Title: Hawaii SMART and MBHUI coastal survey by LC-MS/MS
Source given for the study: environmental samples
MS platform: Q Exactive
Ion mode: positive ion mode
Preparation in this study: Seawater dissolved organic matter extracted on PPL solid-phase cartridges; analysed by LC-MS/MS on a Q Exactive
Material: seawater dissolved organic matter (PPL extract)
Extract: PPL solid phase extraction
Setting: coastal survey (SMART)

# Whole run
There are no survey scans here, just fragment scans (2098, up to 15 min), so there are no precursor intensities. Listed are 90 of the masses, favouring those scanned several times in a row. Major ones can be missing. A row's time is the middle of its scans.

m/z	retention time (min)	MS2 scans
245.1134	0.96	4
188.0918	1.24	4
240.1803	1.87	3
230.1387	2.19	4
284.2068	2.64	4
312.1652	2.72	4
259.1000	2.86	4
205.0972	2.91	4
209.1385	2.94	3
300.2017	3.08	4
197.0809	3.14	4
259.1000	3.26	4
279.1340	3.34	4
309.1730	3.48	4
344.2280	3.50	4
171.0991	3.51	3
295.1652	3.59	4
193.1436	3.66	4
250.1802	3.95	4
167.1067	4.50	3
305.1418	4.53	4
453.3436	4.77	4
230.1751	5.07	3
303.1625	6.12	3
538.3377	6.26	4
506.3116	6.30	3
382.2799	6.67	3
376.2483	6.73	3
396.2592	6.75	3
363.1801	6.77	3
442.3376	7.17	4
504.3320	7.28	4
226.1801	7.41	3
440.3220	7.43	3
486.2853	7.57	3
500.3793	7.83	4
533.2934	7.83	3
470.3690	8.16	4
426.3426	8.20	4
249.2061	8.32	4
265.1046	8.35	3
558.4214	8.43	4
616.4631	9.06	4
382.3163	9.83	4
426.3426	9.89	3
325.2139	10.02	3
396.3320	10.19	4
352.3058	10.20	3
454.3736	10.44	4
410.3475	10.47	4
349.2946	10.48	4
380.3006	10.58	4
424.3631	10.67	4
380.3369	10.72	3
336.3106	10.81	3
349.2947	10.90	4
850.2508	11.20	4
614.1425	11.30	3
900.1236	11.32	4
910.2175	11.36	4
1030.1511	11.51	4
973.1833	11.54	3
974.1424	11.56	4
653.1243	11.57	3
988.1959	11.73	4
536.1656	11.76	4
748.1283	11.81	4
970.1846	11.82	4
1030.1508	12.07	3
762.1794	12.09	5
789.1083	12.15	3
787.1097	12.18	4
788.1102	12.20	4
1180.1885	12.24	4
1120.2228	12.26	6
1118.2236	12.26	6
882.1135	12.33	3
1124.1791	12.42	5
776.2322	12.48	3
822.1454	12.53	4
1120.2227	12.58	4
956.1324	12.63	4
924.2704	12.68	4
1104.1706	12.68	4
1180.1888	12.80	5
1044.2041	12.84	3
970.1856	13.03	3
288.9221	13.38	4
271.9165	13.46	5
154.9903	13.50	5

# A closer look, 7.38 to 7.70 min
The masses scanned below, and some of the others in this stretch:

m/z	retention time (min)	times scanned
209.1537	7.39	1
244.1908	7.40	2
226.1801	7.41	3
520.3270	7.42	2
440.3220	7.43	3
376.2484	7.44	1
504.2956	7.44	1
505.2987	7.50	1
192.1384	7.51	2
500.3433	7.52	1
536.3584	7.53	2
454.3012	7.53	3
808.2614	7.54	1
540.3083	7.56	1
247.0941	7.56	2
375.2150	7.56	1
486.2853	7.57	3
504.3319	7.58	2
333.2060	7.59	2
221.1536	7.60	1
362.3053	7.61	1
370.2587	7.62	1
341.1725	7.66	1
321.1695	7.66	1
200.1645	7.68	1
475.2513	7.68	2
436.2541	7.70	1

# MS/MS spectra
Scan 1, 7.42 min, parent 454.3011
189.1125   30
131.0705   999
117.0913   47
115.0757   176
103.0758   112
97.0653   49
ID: Tentative composition C21H44NO9+. Estimated probability 0.66.
Peaks:
97.0653 C6H9O+
103.0758 C5H11O2+
115.0757 C6H11O2+
117.0913 C6H13O2+
131.0705 C6H11O3+

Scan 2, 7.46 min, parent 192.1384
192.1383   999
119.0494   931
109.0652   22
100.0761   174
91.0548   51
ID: [M+H]+ of C12H17NO: DEET, CCN(CC)C(=O)c1cccc(C)c1, or an isomer much like it. Estimated probability 0.95. Class: Benzene and substituted derivatives.
Chance of each structure for C12H17NO [M+H]+:
47% DEET, CCN(CC)C(=O)c1cccc(C)c1
53% other
Peaks:
91.0548 C7H7+
100.0761 C5H10NO+ (loss of C7H8)
119.0494 C8H7O+ (loss of C4H11N)
192.1383 precursor

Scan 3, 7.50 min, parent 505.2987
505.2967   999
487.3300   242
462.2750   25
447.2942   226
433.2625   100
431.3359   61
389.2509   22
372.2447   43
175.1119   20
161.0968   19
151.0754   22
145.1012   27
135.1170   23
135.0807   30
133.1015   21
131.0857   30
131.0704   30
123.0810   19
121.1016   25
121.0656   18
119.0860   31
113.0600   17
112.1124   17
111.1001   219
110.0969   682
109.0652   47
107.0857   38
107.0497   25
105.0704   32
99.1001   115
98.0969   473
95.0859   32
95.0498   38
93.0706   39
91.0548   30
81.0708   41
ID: Ion formula C23H46NaO10+; adduct and structure open. This ion alone may not settle the call. Some main peaks are unassigned, so the spectrum may be mixed.

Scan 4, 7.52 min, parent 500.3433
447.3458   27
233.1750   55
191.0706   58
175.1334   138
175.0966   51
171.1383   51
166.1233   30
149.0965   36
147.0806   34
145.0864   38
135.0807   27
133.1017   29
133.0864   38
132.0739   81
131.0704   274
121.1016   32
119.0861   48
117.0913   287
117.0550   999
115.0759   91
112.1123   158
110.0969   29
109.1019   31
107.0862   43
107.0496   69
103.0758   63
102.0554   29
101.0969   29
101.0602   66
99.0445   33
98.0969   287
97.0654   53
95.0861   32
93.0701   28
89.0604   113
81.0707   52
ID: Ion formula C23H50NO10+; adduct and structure open. Estimated probability 0.96.
Peaks:
81.0707 C6H9+
89.0604 C4H9O2+
97.0654 C6H9O+
101.0602 C5H9O2+
103.0758 C5H11O2+
107.0496 C7H7O+
107.0862 C8H11+
115.0759 C6H11O2+
117.0550 C5H9O3+
117.0913 C6H13O2+
119.0861 C9H11+
131.0704 C6H11O3+
171.1383 C10H19O2+
175.0966 C8H15O4+
175.1334 C9H19O3+
191.0706 C11H11O3+
233.1750 C12H25O4+

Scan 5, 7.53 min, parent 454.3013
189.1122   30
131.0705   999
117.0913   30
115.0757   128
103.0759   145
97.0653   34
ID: Tentative composition C21H44NO9+. Estimated probability 0.66.
Peaks:
103.0759 C5H11O2+
115.0757 C6H11O2+
131.0705 C6H11O3+

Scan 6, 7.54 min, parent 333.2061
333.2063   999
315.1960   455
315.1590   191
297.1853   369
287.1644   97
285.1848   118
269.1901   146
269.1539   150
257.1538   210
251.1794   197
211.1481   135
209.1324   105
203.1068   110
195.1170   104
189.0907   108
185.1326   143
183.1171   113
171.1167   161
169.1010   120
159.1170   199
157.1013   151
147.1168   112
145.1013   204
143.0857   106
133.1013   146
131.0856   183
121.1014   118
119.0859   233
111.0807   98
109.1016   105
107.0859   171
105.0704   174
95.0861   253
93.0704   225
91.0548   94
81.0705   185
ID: Ion formula C20H29O4+; adduct and structure open. Estimated probability 1.00.
Peaks:
81.0705 C6H9+
91.0548 C7H7+
93.0704 C7H9+
95.0861 C7H11+
105.0704 C8H9+
107.0859 C8H11+
109.1016 C8H13+
111.0807 C7H11O+
119.0859 C9H11+
121.1014 C9H13+
131.0856 C10H11+
133.1013 C10H13+
143.0857 C11H11+
145.1013 C11H13+
147.1168 C11H15+
157.1013 C12H13+
159.1170 C12H15+
169.1010 C13H13+
171.1167 C13H15+
183.1171 C14H15+
185.1326 C14H17+
189.0907 C12H13O2+
203.1068 C13H15O2+
211.1481 C16H19+
251.1794 C19H23+
257.1538 C17H21O2+ (loss of C3H8O2)
269.1539 C18H21O2+
269.1901 C19H25O+ (loss of CH2O2 + H2O)
285.1848 C19H25O2+ (loss of CH4O2)
287.1644 C18H23O3+ (loss of C2H6O)
297.1853 C20H25O2+ (loss of 2 H2O)
315.1960 C20H27O3+ (loss of H2O)
333.2063 precursor

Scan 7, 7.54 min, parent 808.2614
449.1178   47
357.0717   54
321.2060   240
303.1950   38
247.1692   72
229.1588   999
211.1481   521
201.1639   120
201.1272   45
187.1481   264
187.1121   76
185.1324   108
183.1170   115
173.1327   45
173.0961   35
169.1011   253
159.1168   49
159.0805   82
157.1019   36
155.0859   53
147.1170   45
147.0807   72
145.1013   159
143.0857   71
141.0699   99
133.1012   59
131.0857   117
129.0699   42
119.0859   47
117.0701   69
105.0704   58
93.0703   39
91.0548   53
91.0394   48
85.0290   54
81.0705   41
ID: Low-mass fragments fit 169.1011 C13H13+, 155.0859 C12H11+, 145.1013 C11H13+, 143.0857 C11H11+, 141.0699 C11H9+, 133.1012 C10H13+, 131.0857 C10H11+, 117.0701 C9H9+, 105.0704 C8H9+, 91.0548 C7H7+, 85.0290 C4H5O2+.

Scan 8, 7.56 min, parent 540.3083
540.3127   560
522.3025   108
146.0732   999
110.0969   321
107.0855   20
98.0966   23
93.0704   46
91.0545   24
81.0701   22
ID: Ranked ion formulas (unconfirmed): C28H47NO7P+, score 0.76. The first would be C28H46NO7P as [M+H]+. Under C28H47NO7P+: fragments: 110.0969 C7H12N+, 93.0704 C7H9+.

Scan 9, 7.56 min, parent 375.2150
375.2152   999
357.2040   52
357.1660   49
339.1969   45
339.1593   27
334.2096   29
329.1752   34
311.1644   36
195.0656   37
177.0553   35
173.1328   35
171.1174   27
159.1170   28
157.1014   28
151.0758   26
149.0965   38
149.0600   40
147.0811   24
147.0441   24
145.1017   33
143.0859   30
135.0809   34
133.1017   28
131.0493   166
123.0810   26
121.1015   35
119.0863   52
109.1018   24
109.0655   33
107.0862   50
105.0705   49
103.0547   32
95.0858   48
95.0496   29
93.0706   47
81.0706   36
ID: Low-mass fragments fit 173.1328 C13H17+, 171.1174 C13H15+, 159.1170 C12H15+, 157.1014 C12H13+, 151.0758 C9H11O2+, 149.0965 C10H13O+, 145.1017 C11H13+, 143.0859 C11H11+, 135.0809 C9H11O+, 133.1017 C10H13+, 123.0810 C8H11O+, 121.1015 C9H13+, 119.0863 C9H11+, 109.1018 C8H13+, 109.0655 C7H9O+, 107.0862 C8H11+, 105.0705 C8H9+, 103.0547 C8H7+, 95.0858 C7H11+, 95.0496 C6H7O+, 93.0706 C7H9+, 81.0706 C6H9+.

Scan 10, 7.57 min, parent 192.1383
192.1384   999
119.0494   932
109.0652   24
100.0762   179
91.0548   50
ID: [M+H]+ of C12H17NO: DEET, CCN(CC)C(=O)c1cccc(C)c1, or an isomer much like it. Estimated probability 0.95. Class: Benzene and substituted derivatives.
Chance of each structure for C12H17NO [M+H]+:
47% DEET, CCN(CC)C(=O)c1cccc(C)c1
53% other
Peaks:
91.0548 C7H7+
100.0762 C5H10NO+ (loss of C7H8)
119.0494 C8H7O+ (loss of C4H11N)
192.1384 precursor

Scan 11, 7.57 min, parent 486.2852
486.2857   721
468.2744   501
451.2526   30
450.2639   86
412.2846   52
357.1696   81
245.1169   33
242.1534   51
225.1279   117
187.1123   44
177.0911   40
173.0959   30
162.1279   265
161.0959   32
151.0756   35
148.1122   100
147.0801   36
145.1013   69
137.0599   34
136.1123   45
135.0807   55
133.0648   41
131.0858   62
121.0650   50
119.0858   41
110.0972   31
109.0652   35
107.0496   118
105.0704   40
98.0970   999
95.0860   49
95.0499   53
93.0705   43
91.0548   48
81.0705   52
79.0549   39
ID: Ion formula C28H40NO6+; adduct and structure open. Estimated probability 1.00.
Peaks:
81.0705 C6H9+
91.0548 C7H7+
93.0705 C7H9+
95.0499 C6H7O+
95.0860 C7H11+
98.0970 C6H12N+
107.0496 C7H7O+
119.0858 C9H11+
121.0650 C8H9O+
131.0858 C10H11+
133.0648 C9H9O+
135.0807 C9H11O+
136.1123 C9H14N+
145.1013 C11H13+
148.1122 C10H14N+
162.1279 C11H16N+
187.1123 C13H15O+
225.1279 C16H17O+
357.1696 C21H25O5+
412.2846 C26H38NO3+ (loss of C2H2O3)
450.2639 C28H36NO4+ (loss of 2 H2O)
468.2744 C28H38NO5+ (loss of H2O)
486.2857 precursor

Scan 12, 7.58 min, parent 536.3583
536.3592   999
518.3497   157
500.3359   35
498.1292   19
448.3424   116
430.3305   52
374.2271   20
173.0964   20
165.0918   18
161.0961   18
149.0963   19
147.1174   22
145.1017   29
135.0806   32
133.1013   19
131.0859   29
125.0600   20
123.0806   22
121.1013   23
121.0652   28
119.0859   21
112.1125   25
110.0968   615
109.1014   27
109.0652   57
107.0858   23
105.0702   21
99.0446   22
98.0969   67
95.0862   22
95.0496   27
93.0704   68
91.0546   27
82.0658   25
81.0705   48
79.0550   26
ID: Ion formula C30H50NO7+; adduct and structure open. Estimated probability 0.99.
Peaks:
79.0550 C6H7+
81.0705 C6H9+
82.0658 C5H8N+
91.0546 C7H7+
93.0704 C7H9+
95.0496 C6H7O+
98.0969 C6H12N+
109.0652 C7H9O+
109.1014 C8H13+
110.0968 C7H12N+
112.1125 C7H14N+
121.0652 C8H9O+
131.0859 C10H11+
135.0806 C9H11O+
145.1017 C11H13+
448.3424 C27H46NO4+ (loss of C3H4O3)
518.3497 C30H48NO6+ (loss of H2O)
536.3592 precursor

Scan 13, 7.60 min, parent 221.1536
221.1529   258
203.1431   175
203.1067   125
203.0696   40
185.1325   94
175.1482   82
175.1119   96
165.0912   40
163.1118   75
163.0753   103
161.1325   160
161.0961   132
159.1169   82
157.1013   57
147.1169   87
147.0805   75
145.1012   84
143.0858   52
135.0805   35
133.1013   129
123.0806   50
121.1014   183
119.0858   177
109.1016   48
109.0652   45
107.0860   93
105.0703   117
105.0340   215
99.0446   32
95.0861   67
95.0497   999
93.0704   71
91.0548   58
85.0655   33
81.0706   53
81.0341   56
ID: Ion formula C14H21O2+; adduct and structure open. Estimated probability 1.00.
Peaks:
81.0341 C5H5O+
81.0706 C6H9+
91.0548 C7H7+
93.0704 C7H9+
95.0497 C6H7O+
95.0861 C7H11+
105.0340 C7H5O+
105.0703 C8H9+
107.0860 C8H11+
109.0652 C7H9O+
109.1016 C8H13+
119.0858 C9H11+
121.1014 C9H13+
123.0806 C8H11O+ (loss of C6H10O)
133.1013 C10H13+ (loss of C4H8O2)
143.0858 C11H11+
145.1012 C11H13+ (loss of C3H8O2)
147.0805 C10H11O+ (loss of C4H10O)
147.1169 C11H15+ (loss of C3H6O2)
157.1013 C12H13+
159.1169 C12H15+ (loss of C2H6O2)
161.0961 C11H13O+ (loss of C3H8O)
161.1325 C12H17+ (loss of C2H4O2)
163.0753 C10H11O2+ (loss of C4H10)
163.1118 C11H15O+ (loss of C3H6O)
165.0912 C10H13O2+ (loss of C4H8)
175.1119 C12H15O+ (loss of C2H6O)
175.1482 C13H19+ (loss of CH2O2)
185.1325 C14H17+ (loss of 2 H2O)
203.1431 C14H19O+ (loss of H2O)
221.1529 precursor

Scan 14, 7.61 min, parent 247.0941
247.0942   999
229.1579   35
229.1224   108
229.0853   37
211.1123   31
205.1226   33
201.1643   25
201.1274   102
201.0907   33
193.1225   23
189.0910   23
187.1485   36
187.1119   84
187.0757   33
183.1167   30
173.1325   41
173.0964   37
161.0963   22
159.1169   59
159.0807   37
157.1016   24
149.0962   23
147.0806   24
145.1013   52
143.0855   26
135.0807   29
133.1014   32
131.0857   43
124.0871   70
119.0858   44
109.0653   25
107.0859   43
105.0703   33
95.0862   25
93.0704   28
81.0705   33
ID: Ion C12H16NaO4+, likely [M+Na]+ of C12H16O4; structure open. Estimated probability 0.84.
Peaks:
81.0705 C6H9+
93.0704 C7H9+
95.0862 C7H11+
105.0703 C8H9+
107.0859 C8H11+
109.0653 C7H9O+
119.0858 C9H11+
131.0857 C10H11+
133.1014 C10H13+
135.0807 C9H11O+
143.0855 C11H11+
145.1013 C11H13+
147.0806 C10H11O+
149.0962 C10H13O+ (loss of C2H3NaO3)
159.0807 C11H11O+
161.0963 C11H13O+ (loss of CH3NaO3)
173.0964 C12H13O+
187.0757 C12H11O2+
189.0910 C12H13O2+
247.0942 precursor

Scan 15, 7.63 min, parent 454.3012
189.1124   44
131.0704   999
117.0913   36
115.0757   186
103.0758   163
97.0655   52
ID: Tentative composition C21H44NO9+. Estimated probability 0.66.
Peaks:
97.0655 C6H9O+
103.0758 C5H11O2+
115.0757 C6H11O2+
131.0704 C6H11O3+
189.1124 C9H17O4+

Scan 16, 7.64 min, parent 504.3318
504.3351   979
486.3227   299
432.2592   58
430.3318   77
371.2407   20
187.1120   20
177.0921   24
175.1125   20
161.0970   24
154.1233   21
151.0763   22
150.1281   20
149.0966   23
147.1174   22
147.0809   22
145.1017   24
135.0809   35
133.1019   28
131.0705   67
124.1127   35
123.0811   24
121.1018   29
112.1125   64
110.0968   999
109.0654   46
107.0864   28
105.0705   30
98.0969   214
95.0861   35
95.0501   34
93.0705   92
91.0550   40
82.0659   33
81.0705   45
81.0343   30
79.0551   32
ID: Ion formula C29H46NO6+; adduct and structure open. Estimated probability 1.00.
Peaks:
81.0705 C6H9+
93.0705 C7H9+
98.0969 C6H12N+
109.0654 C7H9O+
110.0968 C7H12N+
112.1125 C7H14N+
131.0705 C6H11O3+
430.3318 C27H44NO3+ (loss of C2H2O3)
486.3227 C29H44NO5+ (loss of H2O)
504.3351 precursor

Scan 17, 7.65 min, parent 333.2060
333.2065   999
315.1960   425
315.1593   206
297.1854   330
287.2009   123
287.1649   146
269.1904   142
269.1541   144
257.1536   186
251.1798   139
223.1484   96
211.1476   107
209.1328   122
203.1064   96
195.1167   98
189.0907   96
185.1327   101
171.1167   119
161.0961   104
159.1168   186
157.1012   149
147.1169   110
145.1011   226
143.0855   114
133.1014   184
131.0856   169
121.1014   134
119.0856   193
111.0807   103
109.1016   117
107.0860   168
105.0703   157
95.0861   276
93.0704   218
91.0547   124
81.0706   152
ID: Ion formula C20H29O4+; adduct and structure open. Estimated probability 1.00.
Chance of each structure:
12% Andrographolide, C=C1CCC2C(C)(CO)C(O)CCC2(C)C1CC=C1C(=O)OCC1O as [M+H-H2O]+
4% CC(C)(O)c1ccc2c(c1)C(O)CC1C(C)(C(=O)O)CCCC21C as [M+H]+
84% other
Peaks:
81.0706 C6H9+
91.0547 C7H7+
93.0704 C7H9+
95.0861 C7H11+
105.0703 C8H9+
107.0860 C8H11+
109.1016 C8H13+
111.0807 C7H11O+
119.0856 C9H11+
121.1014 C9H13+
131.0856 C10H11+
133.1014 C10H13+
143.0855 C11H11+
145.1011 C11H13+
147.1169 C11H15+
157.1012 C12H13+
159.1168 C12H15+
161.0961 C11H13O+
171.1167 C13H15+
185.1327 C14H17+
189.0907 C12H13O2+
203.1064 C13H15O2+
223.1484 C17H19+
251.1798 C19H23+
257.1536 C17H21O2+ (loss of C3H8O2)
269.1541 C18H21O2+
269.1904 C19H25O+ (loss of CH2O2 + H2O)
287.1649 C18H23O3+ (loss of C2H6O)
287.2009 C19H27O2+ (loss of CH2O2)
297.1854 C20H25O2+ (loss of 2 H2O)
315.1960 C20H27O3+ (loss of H2O)
333.2065 precursor

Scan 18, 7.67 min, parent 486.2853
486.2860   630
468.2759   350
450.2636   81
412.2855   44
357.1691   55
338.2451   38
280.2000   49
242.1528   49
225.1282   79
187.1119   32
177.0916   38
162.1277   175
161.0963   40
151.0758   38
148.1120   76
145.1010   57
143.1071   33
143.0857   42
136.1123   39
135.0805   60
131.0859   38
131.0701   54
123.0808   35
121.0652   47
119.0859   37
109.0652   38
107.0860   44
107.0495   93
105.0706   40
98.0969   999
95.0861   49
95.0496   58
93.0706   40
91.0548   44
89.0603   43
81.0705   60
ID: Ion formula C28H40NO6+; adduct and structure open. Estimated probability 1.00.
Peaks:
81.0705 C6H9+
91.0548 C7H7+
95.0496 C6H7O+
95.0861 C7H11+
98.0969 C6H12N+
105.0706 C8H9+
107.0495 C7H7O+
107.0860 C8H11+
121.0652 C8H9O+
131.0701 C6H11O3+
135.0805 C9H11O+
143.0857 C11H11+
145.1010 C11H13+
148.1120 C10H14N+
161.0963 C11H13O+
162.1277 C11H16N+
225.1282 C16H17O+
412.2855 C26H38NO3+ (loss of C2H2O3)
450.2636 C28H36NO4+ (loss of 2 H2O)
468.2759 C28H38NO5+ (loss of H2O)
486.2860 precursor

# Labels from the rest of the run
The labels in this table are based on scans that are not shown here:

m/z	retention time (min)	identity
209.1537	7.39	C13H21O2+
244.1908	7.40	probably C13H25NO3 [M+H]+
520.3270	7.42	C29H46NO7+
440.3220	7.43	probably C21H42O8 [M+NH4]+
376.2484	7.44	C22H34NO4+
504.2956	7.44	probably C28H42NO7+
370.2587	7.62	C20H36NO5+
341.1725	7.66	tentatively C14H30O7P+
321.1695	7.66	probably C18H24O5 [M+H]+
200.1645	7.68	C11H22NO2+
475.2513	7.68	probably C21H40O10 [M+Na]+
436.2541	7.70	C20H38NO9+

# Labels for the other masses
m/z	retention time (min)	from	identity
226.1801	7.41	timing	probably [M+H-H2O]+ of the molecule that gives 244.1908 (C13H25NO3)
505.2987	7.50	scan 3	probably C23H46NaO10+ (the spectrum may be mixed)
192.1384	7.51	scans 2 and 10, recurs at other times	DEET or an isomer, C12H17NO [M+H]+ (perhaps background, or a peak's tail)
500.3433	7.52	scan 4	C23H50NO10+
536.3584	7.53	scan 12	C30H50NO7+
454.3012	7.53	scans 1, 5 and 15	tentatively C21H44NO9+
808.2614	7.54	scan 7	unknown
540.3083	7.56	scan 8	unknown
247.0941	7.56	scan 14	probably C12H16O4 [M+Na]+
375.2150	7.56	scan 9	unknown
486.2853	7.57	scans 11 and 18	C28H40NO6+
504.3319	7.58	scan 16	C29H46NO6+
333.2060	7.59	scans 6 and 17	C20H29O4+
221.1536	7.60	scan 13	C14H21O2+
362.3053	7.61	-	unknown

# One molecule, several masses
- At 7.40 min, 2 masses probably come from one molecule, C13H25NO3: 244.1908 [M+H]+ and 226.1801 [M+H-H2O]+.